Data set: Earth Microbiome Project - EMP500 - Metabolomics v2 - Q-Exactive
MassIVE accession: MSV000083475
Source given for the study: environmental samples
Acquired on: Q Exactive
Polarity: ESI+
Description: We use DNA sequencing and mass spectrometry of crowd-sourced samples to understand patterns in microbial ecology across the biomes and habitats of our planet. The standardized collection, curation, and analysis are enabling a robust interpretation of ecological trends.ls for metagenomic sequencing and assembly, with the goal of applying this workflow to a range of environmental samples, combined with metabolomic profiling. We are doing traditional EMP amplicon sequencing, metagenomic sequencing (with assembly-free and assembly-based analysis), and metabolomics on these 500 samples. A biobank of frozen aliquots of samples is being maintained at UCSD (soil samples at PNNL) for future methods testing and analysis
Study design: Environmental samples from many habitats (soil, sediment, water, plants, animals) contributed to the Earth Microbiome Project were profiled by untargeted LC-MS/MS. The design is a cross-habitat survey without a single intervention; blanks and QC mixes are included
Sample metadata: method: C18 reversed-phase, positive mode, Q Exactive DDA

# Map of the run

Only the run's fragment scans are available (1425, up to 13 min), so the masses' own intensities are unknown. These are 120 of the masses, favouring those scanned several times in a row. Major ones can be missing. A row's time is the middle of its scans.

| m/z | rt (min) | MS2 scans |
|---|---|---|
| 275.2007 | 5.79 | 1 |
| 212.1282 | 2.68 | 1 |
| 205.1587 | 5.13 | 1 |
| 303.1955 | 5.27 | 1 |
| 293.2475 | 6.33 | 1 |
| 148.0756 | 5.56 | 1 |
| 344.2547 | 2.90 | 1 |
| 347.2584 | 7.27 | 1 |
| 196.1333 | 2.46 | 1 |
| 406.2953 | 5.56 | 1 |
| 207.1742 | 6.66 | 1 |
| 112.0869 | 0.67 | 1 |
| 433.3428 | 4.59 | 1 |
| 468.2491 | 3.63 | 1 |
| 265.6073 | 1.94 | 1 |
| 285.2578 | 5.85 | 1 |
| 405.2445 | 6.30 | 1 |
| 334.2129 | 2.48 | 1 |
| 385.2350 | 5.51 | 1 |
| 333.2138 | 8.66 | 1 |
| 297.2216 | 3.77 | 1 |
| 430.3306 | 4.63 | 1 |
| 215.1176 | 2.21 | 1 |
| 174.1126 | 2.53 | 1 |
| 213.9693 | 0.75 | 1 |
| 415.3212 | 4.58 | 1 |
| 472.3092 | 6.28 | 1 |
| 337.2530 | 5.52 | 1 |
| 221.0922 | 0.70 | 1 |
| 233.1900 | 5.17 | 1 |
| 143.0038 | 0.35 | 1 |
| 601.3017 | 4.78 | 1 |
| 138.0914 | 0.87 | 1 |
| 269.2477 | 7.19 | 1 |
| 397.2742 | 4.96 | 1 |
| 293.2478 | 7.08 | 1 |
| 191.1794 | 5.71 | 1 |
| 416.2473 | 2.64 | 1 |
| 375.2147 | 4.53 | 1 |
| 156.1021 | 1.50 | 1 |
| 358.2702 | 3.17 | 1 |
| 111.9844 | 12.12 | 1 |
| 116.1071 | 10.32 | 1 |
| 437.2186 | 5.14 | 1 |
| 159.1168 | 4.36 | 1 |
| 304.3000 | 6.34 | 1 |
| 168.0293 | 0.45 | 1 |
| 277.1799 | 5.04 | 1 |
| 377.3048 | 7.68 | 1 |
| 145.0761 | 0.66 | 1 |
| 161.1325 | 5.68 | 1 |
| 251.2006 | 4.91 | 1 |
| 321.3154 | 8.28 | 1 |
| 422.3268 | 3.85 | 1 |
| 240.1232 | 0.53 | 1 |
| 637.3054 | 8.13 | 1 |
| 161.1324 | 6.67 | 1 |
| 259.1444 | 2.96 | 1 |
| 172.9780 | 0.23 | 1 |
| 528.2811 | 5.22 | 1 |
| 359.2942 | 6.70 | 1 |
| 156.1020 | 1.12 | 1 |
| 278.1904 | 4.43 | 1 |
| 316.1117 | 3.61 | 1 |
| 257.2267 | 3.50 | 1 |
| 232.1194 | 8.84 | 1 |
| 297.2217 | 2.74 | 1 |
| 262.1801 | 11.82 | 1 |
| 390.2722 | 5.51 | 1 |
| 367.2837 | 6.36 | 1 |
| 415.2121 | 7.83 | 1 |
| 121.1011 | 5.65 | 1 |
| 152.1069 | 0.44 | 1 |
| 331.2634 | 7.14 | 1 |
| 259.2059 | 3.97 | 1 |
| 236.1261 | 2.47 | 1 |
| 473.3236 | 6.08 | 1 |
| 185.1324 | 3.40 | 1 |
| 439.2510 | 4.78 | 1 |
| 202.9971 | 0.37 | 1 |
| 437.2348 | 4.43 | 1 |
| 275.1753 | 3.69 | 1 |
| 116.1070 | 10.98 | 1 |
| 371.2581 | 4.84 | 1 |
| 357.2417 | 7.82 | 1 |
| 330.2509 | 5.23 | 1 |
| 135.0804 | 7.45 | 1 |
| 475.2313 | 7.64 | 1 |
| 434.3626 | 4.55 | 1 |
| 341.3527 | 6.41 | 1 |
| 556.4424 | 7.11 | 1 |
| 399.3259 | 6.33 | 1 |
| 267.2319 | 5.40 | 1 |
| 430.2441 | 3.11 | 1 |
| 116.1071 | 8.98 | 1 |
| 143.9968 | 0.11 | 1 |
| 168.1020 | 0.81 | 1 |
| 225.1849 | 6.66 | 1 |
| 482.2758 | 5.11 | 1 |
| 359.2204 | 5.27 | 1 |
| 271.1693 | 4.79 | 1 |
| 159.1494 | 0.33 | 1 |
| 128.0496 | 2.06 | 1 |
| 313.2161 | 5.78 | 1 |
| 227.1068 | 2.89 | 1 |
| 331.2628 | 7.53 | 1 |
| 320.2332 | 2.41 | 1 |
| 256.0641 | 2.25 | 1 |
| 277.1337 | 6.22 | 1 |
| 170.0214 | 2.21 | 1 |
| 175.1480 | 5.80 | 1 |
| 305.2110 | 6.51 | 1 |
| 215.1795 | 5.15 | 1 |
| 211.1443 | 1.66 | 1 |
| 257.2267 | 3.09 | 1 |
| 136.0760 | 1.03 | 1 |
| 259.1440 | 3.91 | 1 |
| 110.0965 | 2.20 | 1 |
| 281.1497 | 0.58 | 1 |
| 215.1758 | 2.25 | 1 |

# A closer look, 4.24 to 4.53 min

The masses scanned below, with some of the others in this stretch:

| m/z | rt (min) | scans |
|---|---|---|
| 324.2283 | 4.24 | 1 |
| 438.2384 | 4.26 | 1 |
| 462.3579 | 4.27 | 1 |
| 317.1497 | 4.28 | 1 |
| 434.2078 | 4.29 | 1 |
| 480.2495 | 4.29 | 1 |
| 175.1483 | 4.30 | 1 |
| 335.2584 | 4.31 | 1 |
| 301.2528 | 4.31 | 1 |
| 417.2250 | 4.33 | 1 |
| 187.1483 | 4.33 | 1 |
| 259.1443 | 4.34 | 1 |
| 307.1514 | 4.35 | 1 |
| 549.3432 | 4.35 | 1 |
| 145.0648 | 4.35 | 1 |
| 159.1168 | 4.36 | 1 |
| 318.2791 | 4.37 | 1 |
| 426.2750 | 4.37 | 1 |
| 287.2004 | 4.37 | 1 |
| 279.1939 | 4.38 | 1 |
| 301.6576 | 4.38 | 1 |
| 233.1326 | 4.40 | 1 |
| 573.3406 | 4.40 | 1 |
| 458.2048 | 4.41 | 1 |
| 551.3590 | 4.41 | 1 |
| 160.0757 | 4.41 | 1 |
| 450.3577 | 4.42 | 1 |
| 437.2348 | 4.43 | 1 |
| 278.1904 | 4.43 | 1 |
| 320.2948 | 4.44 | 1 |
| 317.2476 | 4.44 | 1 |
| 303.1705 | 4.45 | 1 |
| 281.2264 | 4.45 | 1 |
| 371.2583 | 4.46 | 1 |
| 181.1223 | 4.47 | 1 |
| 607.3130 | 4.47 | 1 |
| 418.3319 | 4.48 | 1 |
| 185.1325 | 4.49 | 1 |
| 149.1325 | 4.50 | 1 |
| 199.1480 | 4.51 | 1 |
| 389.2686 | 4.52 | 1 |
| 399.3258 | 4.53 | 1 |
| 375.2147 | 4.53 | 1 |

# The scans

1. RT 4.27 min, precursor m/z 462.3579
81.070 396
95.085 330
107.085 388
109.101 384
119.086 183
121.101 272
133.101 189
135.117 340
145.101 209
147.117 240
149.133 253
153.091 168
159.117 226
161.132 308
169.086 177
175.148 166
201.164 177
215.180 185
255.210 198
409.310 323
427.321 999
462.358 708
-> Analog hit: 12-Ketolithocholic acid | CC(CCC(=O)O)C1CCC2C3CCC4CC(O)CCC4(C)C3CC(=O)C12C | [M+NH4]+ | delta +54.0470 | +C4H6. 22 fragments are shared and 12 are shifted. That gives C28H44O4 ([M+NH4]+). The scaffold is a hypothesis.
Peaks:
  m/z 81.070 C6H9+
  m/z 95.085 C7H11+
  m/z 107.085 C8H11+
  m/z 109.101 C8H13+
  m/z 119.086 C9H11+
  m/z 149.133 C11H17+
  m/z 159.117 C12H15+
  m/z 161.132 C12H17+
  m/z 175.148 C13H19+
  m/z 201.164 C15H21+
  m/z 215.180 C16H23+
  m/z 255.210 C19H27+
  m/z 409.310 C28H41O2+
  m/z 427.321 C28H43O3+
  m/z 462.358 precursor

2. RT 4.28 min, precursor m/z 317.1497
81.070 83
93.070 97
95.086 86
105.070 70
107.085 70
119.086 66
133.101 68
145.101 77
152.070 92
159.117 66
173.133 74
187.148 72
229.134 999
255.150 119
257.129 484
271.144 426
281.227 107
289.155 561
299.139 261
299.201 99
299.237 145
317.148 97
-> Likely formula C17H20N2O4 ([M+H]+, ion C17H21N2O4+).
Structure candidates for C17H20N2O4 [M+H]+, most likely first:
  CCC1=C(C)C(=O)NC1=Cc1[nH]c(C=O)c(CCC(=O)O)c1C (in silico) (11%)
  CCC1=C(C)C(=Cc2[nH]c(C=O)c(CCC(=O)O)c2C)NC1=O (in silico) (5%)
  not listed (84%)
Peaks:
  m/z 81.070 C6H9+
  m/z 93.070 C7H9+
  m/z 95.086 C7H11+
  m/z 105.070 C8H9+
  m/z 107.085 C8H11+
  m/z 119.086 C9H11+
  m/z 152.070 C8H10NO2+
  m/z 159.117 C12H15+
  m/z 173.133 C13H17+
  m/z 187.148 C14H19+
  m/z 229.134 C14H17N2O+
  m/z 255.150 C16H19N2O+
  m/z 257.129 C15H17N2O2+
  m/z 271.144 C16H19N2O2+
  m/z 289.155 C16H21N2O3+
  m/z 299.139 C17H19N2O3+
  m/z 317.148 precursor

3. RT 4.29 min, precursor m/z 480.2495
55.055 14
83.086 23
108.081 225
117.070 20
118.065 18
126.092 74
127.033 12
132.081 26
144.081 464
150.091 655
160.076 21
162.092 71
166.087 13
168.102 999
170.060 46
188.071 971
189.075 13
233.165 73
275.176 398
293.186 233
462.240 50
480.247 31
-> Tentative formulas, best first: C27H34N3O5+, score 0.79. Top candidate: [M+H]+ of C27H33N3O5. Assuming C27H34N3O5+: fragment formulas: 293.186 C16H25N2O3+, 275.176 C16H23N2O2+, 233.165 C14H21N2O+, 188.071 C11H10NO2+, 170.060 C11H8NO+, 168.102 C9H14NO2+, 162.092 C10H12NO+, 150.091 C9H12NO+, 144.081 C10H10N+, 126.092 C7H12NO+, 108.081 C7H10N+.

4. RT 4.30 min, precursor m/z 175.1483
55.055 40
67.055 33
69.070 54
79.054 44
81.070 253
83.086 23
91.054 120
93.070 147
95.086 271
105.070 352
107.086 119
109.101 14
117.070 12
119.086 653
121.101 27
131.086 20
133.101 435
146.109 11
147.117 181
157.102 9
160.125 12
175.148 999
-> The ion is C13H19+.
Peaks:
  m/z 55.055 C4H7+
  m/z 67.055 C5H7+
  m/z 69.070 C5H9+
  m/z 79.054 C6H7+
  m/z 81.070 C6H9+
  m/z 91.054 C7H7+
  m/z 93.070 C7H9+
  m/z 95.086 C7H11+
  m/z 105.070 C8H9+
  m/z 107.086 C8H11+
  m/z 119.086 C9H11+
  m/z 175.148 precursor

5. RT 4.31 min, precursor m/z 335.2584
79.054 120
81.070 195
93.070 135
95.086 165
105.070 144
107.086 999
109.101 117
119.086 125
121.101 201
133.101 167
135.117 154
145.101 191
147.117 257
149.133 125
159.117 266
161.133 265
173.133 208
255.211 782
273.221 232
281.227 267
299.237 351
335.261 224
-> Formula C21H34O3, ion [M+H]+. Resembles 11-Keto-pregnanediol (CC(O)C1CCC2C3CCC4CC(O)CCC4(C)C3C(=O)CC12C) but not peak for peak; possibly an isomer.
Peaks:
  m/z 95.086 C7H11+
  m/z 105.070 C8H9+
  m/z 107.086 C8H11+
  m/z 109.101 C8H13+
  m/z 119.086 C9H11+
  m/z 149.133 C11H17+
  m/z 159.117 C12H15+
  m/z 161.133 C12H17+
  m/z 173.133 C13H17+
  m/z 255.211 C19H27+
  m/z 281.227 C21H29+
  m/z 299.237 C21H31O+
  m/z 335.261 precursor

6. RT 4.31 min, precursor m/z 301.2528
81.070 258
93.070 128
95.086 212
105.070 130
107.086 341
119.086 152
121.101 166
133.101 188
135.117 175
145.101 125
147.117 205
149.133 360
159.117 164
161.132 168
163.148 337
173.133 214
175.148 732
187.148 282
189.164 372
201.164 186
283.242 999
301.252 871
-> The ion is C21H33O+. Class: Steroids and steroid derivatives.
Peaks:
  m/z 81.070 C6H9+
  m/z 93.070 C7H9+
  m/z 95.086 C7H11+
  m/z 105.070 C8H9+
  m/z 107.086 C8H11+
  m/z 119.086 C9H11+
  m/z 149.133 C11H17+
  m/z 159.117 C12H15+
  m/z 161.132 C12H17+
  m/z 163.148 C12H19+
  m/z 173.133 C13H17+
  m/z 175.148 C13H19+
  m/z 187.148 C14H19+
  m/z 189.164 C14H21+
  m/z 201.164 C15H21+
  m/z 283.242 C21H31+
  m/z 301.252 precursor

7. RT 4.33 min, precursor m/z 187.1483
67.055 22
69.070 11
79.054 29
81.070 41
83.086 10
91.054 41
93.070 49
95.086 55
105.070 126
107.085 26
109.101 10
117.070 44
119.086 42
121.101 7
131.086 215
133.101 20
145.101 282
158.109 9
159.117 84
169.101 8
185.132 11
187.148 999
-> The ion is C14H19+. Possibly formed in the source.
Peaks:
  m/z 67.055 C5H7+
  m/z 79.054 C6H7+
  m/z 81.070 C6H9+
  m/z 91.054 C7H7+
  m/z 93.070 C7H9+
  m/z 95.086 C7H11+
  m/z 105.070 C8H9+
  m/z 107.085 C8H11+
  m/z 117.070 C9H9+
  m/z 119.086 C9H11+
  m/z 131.086 C10H11+
  m/z 159.117 C12H15+
  m/z 187.148 precursor

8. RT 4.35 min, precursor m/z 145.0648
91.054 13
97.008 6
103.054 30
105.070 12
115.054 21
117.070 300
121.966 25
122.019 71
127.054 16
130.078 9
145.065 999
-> The ion is C10H9O+.
Peaks:
  m/z 91.054 C7H7+
  m/z 103.054 C8H7+
  m/z 115.054 C9H7+
  m/z 117.070 C9H9+
  m/z 127.054 C10H7+
  m/z 145.065 precursor

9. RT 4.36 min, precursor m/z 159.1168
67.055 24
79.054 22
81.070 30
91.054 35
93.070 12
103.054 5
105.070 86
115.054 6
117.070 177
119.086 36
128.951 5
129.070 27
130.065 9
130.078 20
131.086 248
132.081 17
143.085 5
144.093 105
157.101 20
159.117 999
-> The ion is C12H15+.
Peaks:
  m/z 67.055 C5H7+
  m/z 79.054 C6H7+
  m/z 81.070 C6H9+
  m/z 91.054 C7H7+
  m/z 93.070 C7H9+
  m/z 105.070 C8H9+
  m/z 117.070 C9H9+
  m/z 119.086 C9H11+
  m/z 129.070 C10H9+
  m/z 131.086 C10H11+
  m/z 144.093 C11H12+•
  m/z 159.117 precursor

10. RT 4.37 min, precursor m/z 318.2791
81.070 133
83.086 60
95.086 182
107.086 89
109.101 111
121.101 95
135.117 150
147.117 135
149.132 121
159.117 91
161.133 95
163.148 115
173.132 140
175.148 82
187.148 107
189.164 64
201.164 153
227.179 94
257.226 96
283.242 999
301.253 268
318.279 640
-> The ion is C21H36NO+.
Peaks:
  m/z 81.070 C6H9+
  m/z 83.086 C6H11+
  m/z 95.086 C7H11+
  m/z 107.086 C8H11+
  m/z 109.101 C8H13+
  m/z 149.132 C11H17+
  m/z 159.117 C12H15+
  m/z 161.133 C12H17+
  m/z 163.148 C12H19+
  m/z 173.132 C13H17+
  m/z 175.148 C13H19+
  m/z 187.148 C14H19+
  m/z 189.164 C14H21+
  m/z 201.164 C15H21+
  m/z 257.226 C19H29+
  m/z 283.242 C21H31+
  m/z 301.253 C21H33O+
  m/z 318.279 precursor

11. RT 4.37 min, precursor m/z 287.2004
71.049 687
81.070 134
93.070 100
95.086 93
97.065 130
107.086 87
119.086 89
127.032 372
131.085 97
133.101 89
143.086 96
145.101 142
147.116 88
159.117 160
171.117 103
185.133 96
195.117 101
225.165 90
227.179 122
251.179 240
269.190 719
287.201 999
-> The ion is C19H27O2+.
Structure candidates, most likely first:
  CC12CCC(=O)CC1CCC1=C2CCC2(C)C(=O)CCC12 as [M+H]+ (8%)
  CC12CCC3C(CC=C4CCCC(=O)C43C)C1CCC2=O as [M+H]+ (7%)
  7a hydroxy dhea, CC12CCC3C(C(O)C=C4CC(O)CCC43C)C1CCC2=O as [M+H-H2O]+ (5%)
  CC12CCC3C(CCC45CC(=O)CCC34C5)C1CCC2=O as [M+H]+ (3%)
  not listed (77%)
Peaks:
  m/z 71.049 C4H7O+
  m/z 81.070 C6H9+
  m/z 93.070 C7H9+
  m/z 95.086 C7H11+
  m/z 97.065 C6H9O+
  m/z 107.086 C8H11+
  m/z 119.086 C9H11+
  m/z 131.085 C10H11+
  m/z 143.086 C11H11+
  m/z 159.117 C12H15+
  m/z 171.117 C13H15+
  m/z 185.133 C14H17+
  m/z 225.165 C17H21+
  m/z 227.179 C17H23+
  m/z 251.179 C19H23+
  m/z 269.190 C19H25O+
  m/z 287.201 precursor

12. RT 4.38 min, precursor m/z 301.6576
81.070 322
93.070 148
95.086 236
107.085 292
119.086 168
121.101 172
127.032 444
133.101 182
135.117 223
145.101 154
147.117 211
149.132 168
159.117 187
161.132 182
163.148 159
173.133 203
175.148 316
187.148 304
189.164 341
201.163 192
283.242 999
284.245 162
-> Low-mass fragments fit 95.086 C7H11+, 93.070 C7H9+, 81.070 C6H9+.

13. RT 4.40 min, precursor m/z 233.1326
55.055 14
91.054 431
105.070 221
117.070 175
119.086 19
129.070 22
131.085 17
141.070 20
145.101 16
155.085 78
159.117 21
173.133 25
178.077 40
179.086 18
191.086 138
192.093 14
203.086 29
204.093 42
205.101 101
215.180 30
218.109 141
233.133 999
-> The ion is C18H17+.
Peaks:
  m/z 91.054 C7H7+
  m/z 105.070 C8H9+
  m/z 117.070 C9H9+
  m/z 119.086 C9H11+
  m/z 129.070 C10H9+
  m/z 141.070 C11H9+
  m/z 155.085 C12H11+
  m/z 179.086 C14H11+
  m/z 191.086 C15H11+
  m/z 203.086 C16H11+
  m/z 205.101 C16H13+
  m/z 218.109 C17H14+•
  m/z 233.133 precursor

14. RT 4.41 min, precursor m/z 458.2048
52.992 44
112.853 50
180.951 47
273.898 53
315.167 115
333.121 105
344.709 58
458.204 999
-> Tentative composition C25H29N3NaO4+.

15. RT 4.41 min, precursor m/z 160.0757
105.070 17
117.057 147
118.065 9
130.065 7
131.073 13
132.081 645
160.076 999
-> The ion is C10H10NO+.
Peaks:
  m/z 117.057 C8H7N+•
  m/z 132.081 C9H10N+
  m/z 160.076 precursor

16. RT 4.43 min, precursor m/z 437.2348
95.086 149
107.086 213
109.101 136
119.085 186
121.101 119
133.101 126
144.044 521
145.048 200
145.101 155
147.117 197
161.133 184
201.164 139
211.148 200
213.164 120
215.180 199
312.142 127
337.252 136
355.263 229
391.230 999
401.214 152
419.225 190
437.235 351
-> Losses from the precursor: H2O to 419.225, 2 H2O to 401.214, CH2O2 to 391.230. Low-mass fragments fit 161.133 C12H17+, 119.085 C9H11+, 109.101 C8H13+, 107.086 C8H11+, 95.086 C7H11+.

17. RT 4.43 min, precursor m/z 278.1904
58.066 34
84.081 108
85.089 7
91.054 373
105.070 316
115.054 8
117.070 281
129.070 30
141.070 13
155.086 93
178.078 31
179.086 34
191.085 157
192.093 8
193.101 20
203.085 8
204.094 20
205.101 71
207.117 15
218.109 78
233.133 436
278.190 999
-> Amitriptyline, C20H23N, [M+H]+, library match (level 2). SMILES CN(C)CCC=C1c2ccccc2CCc2ccccc21.
Peaks:
  m/z 58.066 C3H8N+ dimethyliminium
  m/z 84.081 C5H10N+
  m/z 91.054 C7H7+ benzyl/tropylium
  m/z 105.070 C8H9+
  m/z 115.054 C9H7+
  m/z 117.070 C9H9+
  m/z 129.070 C10H9+
  m/z 141.070 C11H9+
  m/z 155.086 C12H11+
  m/z 179.086 C14H11+
  m/z 191.085 C15H11+
  m/z 193.101 C15H13+
  m/z 205.101 C16H13+
  m/z 207.117 C16H15+
  m/z 218.109 C17H14+•
  m/z 233.133 C18H17+
  m/z 278.190 precursor

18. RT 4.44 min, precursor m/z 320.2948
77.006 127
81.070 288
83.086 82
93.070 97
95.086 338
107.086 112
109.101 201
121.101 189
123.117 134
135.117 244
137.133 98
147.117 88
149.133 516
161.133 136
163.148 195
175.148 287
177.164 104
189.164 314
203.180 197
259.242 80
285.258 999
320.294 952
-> The ion is C21H38NO+.
Peaks:
  m/z 81.070 C6H9+
  m/z 83.086 C6H11+
  m/z 93.070 C7H9+
  m/z 95.086 C7H11+
  m/z 107.086 C8H11+
  m/z 109.101 C8H13+
  m/z 123.117 C9H15+
  m/z 137.133 C10H17+
  m/z 149.133 C11H17+
  m/z 161.133 C12H17+
  m/z 163.148 C12H19+
  m/z 175.148 C13H19+
  m/z 177.164 C13H21+
  m/z 189.164 C14H21+
  m/z 203.180 C15H23+
  m/z 259.242 C19H31+
  m/z 285.258 C21H33+
  m/z 320.294 precursor

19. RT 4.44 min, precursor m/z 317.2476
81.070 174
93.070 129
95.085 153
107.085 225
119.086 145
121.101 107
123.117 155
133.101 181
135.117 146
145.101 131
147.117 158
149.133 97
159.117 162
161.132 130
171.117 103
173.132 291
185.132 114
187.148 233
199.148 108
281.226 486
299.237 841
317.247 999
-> Likely formula C21H32O2 ([M+H]+, ion C21H33O2+). Class: Steroids and steroid derivatives.
Peaks:
  m/z 81.070 C6H9+
  m/z 93.070 C7H9+
  m/z 95.085 C7H11+
  m/z 107.085 C8H11+
  m/z 119.086 C9H11+
  m/z 123.117 C9H15+
  m/z 149.133 C11H17+
  m/z 159.117 C12H15+
  m/z 161.132 C12H17+
  m/z 171.117 C13H15+
  m/z 173.132 C13H17+
  m/z 185.132 C14H17+
  m/z 187.148 C14H19+
  m/z 199.148 C15H19+
  m/z 281.226 C21H29+
  m/z 299.237 C21H31O+
  m/z 317.247 precursor

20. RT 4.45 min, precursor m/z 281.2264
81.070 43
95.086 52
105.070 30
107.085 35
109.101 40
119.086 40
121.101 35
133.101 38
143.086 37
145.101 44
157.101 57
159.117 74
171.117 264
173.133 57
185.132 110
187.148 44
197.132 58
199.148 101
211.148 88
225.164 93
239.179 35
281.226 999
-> The ion is C21H29+.
Peaks:
  m/z 81.070 C6H9+
  m/z 95.086 C7H11+
  m/z 105.070 C8H9+
  m/z 107.085 C8H11+
  m/z 109.101 C8H13+
  m/z 119.086 C9H11+
  m/z 143.086 C11H11+
  m/z 157.101 C12H13+
  m/z 159.117 C12H15+
  m/z 171.117 C13H15+
  m/z 173.133 C13H17+
  m/z 185.132 C14H17+
  m/z 187.148 C14H19+
  m/z 197.132 C15H17+
  m/z 199.148 C15H19+
  m/z 211.148 C16H19+
  m/z 225.164 C17H21+
  m/z 239.179 C18H23+
  m/z 281.226 precursor

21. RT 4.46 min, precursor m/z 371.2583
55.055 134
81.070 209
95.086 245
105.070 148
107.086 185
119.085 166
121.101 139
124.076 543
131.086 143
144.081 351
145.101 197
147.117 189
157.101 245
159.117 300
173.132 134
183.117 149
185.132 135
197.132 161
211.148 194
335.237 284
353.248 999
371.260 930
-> The ion is C24H35O3+.
Peaks:
  m/z 55.055 C4H7+
  m/z 81.070 C6H9+
  m/z 95.086 C7H11+
  m/z 105.070 C8H9+
  m/z 107.086 C8H11+
  m/z 119.085 C9H11+
  m/z 131.086 C10H11+
  m/z 157.101 C12H13+
  m/z 159.117 C12H15+
  m/z 173.132 C13H17+
  m/z 183.117 C14H15+
  m/z 185.132 C14H17+
  m/z 197.132 C15H17+
  m/z 211.148 C16H19+
  m/z 335.237 C24H31O+
  m/z 353.248 C24H33O2+
  m/z 371.260 precursor

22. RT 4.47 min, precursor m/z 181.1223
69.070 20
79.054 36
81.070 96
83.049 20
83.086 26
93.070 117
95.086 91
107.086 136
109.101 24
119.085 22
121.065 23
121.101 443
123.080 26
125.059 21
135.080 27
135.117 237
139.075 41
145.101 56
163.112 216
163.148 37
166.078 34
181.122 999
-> C11H16O2, seen as [M+H]+. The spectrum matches Dihydroactinidiolide, CC1(C)CCCC2(C)OC(=O)C=C12 (MSI level 2).
Peaks:
  m/z 69.070 C5H9+
  m/z 79.054 C6H7+
  m/z 81.070 C6H9+
  m/z 83.086 C6H11+
  m/z 93.070 C7H9+
  m/z 95.086 C7H11+
  m/z 107.086 C8H11+
  m/z 109.101 C8H13+
  m/z 119.085 C9H11+
  m/z 121.065 C8H9O+
  m/z 123.080 C8H11O+
  m/z 125.059 C7H9O2+
  m/z 139.075 C8H11O2+
  m/z 163.112 C11H15O+
  m/z 181.122 precursor

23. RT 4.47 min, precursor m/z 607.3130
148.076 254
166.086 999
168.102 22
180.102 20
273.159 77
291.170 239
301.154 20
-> The ion is C33H43N4O7+.
Peaks:
  m/z 148.076 C9H10NO+
  m/z 166.086 C9H12NO2+
  m/z 273.159 C16H21N2O2+
  m/z 291.170 C16H23N2O3+

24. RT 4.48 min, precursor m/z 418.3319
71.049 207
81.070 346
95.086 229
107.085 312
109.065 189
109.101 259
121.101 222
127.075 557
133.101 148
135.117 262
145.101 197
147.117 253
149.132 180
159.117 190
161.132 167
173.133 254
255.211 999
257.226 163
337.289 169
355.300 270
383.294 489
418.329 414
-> The ion is C26H44NO3+.
Peaks:
  m/z 71.049 C4H7O+
  m/z 81.070 C6H9+
  m/z 95.086 C7H11+
  m/z 107.085 C8H11+
  m/z 109.065 C7H9O+
  m/z 109.101 C8H13+
  m/z 127.075 C7H11O2+
  m/z 149.132 C11H17+
  m/z 159.117 C12H15+
  m/z 161.132 C12H17+
  m/z 173.133 C13H17+
  m/z 255.211 C19H27+
  m/z 257.226 C19H29+
  m/z 337.289 C25H37+
  m/z 355.300 C25H39O+
  m/z 383.294 C26H39O2+
  m/z 418.329 precursor

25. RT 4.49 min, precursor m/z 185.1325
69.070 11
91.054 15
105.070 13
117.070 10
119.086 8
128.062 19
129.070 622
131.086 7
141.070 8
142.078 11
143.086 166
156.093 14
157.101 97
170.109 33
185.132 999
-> The ion is C14H17+.
Peaks:
  m/z 129.070 C10H9+
  m/z 143.086 C11H11+
  m/z 157.101 C12H13+
  m/z 185.132 precursor

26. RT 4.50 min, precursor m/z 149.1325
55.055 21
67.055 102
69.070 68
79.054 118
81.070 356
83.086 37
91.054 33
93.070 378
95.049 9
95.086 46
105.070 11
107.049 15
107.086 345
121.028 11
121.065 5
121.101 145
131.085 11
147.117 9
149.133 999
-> The ion is C11H17+.
Peaks:
  m/z 55.055 C4H7+
  m/z 67.055 C5H7+
  m/z 69.070 C5H9+
  m/z 79.054 C6H7+
  m/z 81.070 C6H9+
  m/z 83.086 C6H11+
  m/z 91.054 C7H7+
  m/z 93.070 C7H9+
  m/z 95.086 C7H11+
  m/z 107.086 C8H11+
  m/z 149.133 precursor

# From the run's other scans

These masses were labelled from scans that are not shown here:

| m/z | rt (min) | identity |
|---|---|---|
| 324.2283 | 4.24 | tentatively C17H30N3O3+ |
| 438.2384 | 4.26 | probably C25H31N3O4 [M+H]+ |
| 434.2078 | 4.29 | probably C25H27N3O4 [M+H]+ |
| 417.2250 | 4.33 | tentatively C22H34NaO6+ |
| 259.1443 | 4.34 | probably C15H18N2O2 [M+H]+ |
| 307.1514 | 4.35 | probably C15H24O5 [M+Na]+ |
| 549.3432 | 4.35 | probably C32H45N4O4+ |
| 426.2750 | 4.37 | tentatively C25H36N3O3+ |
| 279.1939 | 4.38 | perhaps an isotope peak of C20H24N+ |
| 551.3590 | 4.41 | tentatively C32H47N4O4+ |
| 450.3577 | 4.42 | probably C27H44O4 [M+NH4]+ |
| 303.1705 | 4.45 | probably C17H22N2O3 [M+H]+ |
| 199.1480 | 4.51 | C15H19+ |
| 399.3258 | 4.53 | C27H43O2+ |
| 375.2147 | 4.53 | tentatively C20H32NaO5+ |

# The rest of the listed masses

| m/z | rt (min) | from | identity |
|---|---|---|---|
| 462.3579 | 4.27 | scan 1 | probably C28H44O4 [M+NH4]+ |
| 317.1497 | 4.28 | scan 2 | probably C17H20N2O4 [M+H]+ |
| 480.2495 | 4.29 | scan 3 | not assigned |
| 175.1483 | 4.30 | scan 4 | C13H19+ |
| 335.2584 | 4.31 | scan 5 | tentatively 11-Keto-pregnanediol or an isomer, C21H34O3 [M+H]+ |
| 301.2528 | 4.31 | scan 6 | C21H33O+ |
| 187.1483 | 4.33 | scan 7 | C14H19+ |
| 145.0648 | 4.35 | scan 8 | C10H9O+ |
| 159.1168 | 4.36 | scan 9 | C12H15+ |
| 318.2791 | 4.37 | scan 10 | C21H36NO+ |
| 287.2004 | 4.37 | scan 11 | C19H27O2+ |
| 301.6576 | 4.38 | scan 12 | not assigned |
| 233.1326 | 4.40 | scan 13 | C18H17+ |
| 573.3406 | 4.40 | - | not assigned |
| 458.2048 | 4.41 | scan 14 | tentatively C25H29N3NaO4+ |
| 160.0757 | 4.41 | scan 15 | C10H10NO+ |
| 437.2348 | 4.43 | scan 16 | not assigned |
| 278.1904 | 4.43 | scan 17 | putatively Amitriptyline, C20H23N [M+H]+ |
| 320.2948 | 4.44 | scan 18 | C21H38NO+ |
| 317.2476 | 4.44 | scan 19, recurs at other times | probably C21H32O2 [M+H]+ (perhaps background, or a peak's tail) |
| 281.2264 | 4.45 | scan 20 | C21H29+ |
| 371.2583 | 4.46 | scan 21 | C24H35O3+ |
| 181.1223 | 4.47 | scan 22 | putatively Dihydroactinidiolide, C11H16O2 [M+H]+ |
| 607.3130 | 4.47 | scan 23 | C33H43N4O7+ |
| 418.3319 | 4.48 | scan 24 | C26H44NO3+ |
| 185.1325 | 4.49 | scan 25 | C14H17+ |
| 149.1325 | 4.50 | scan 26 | C11H17+ |
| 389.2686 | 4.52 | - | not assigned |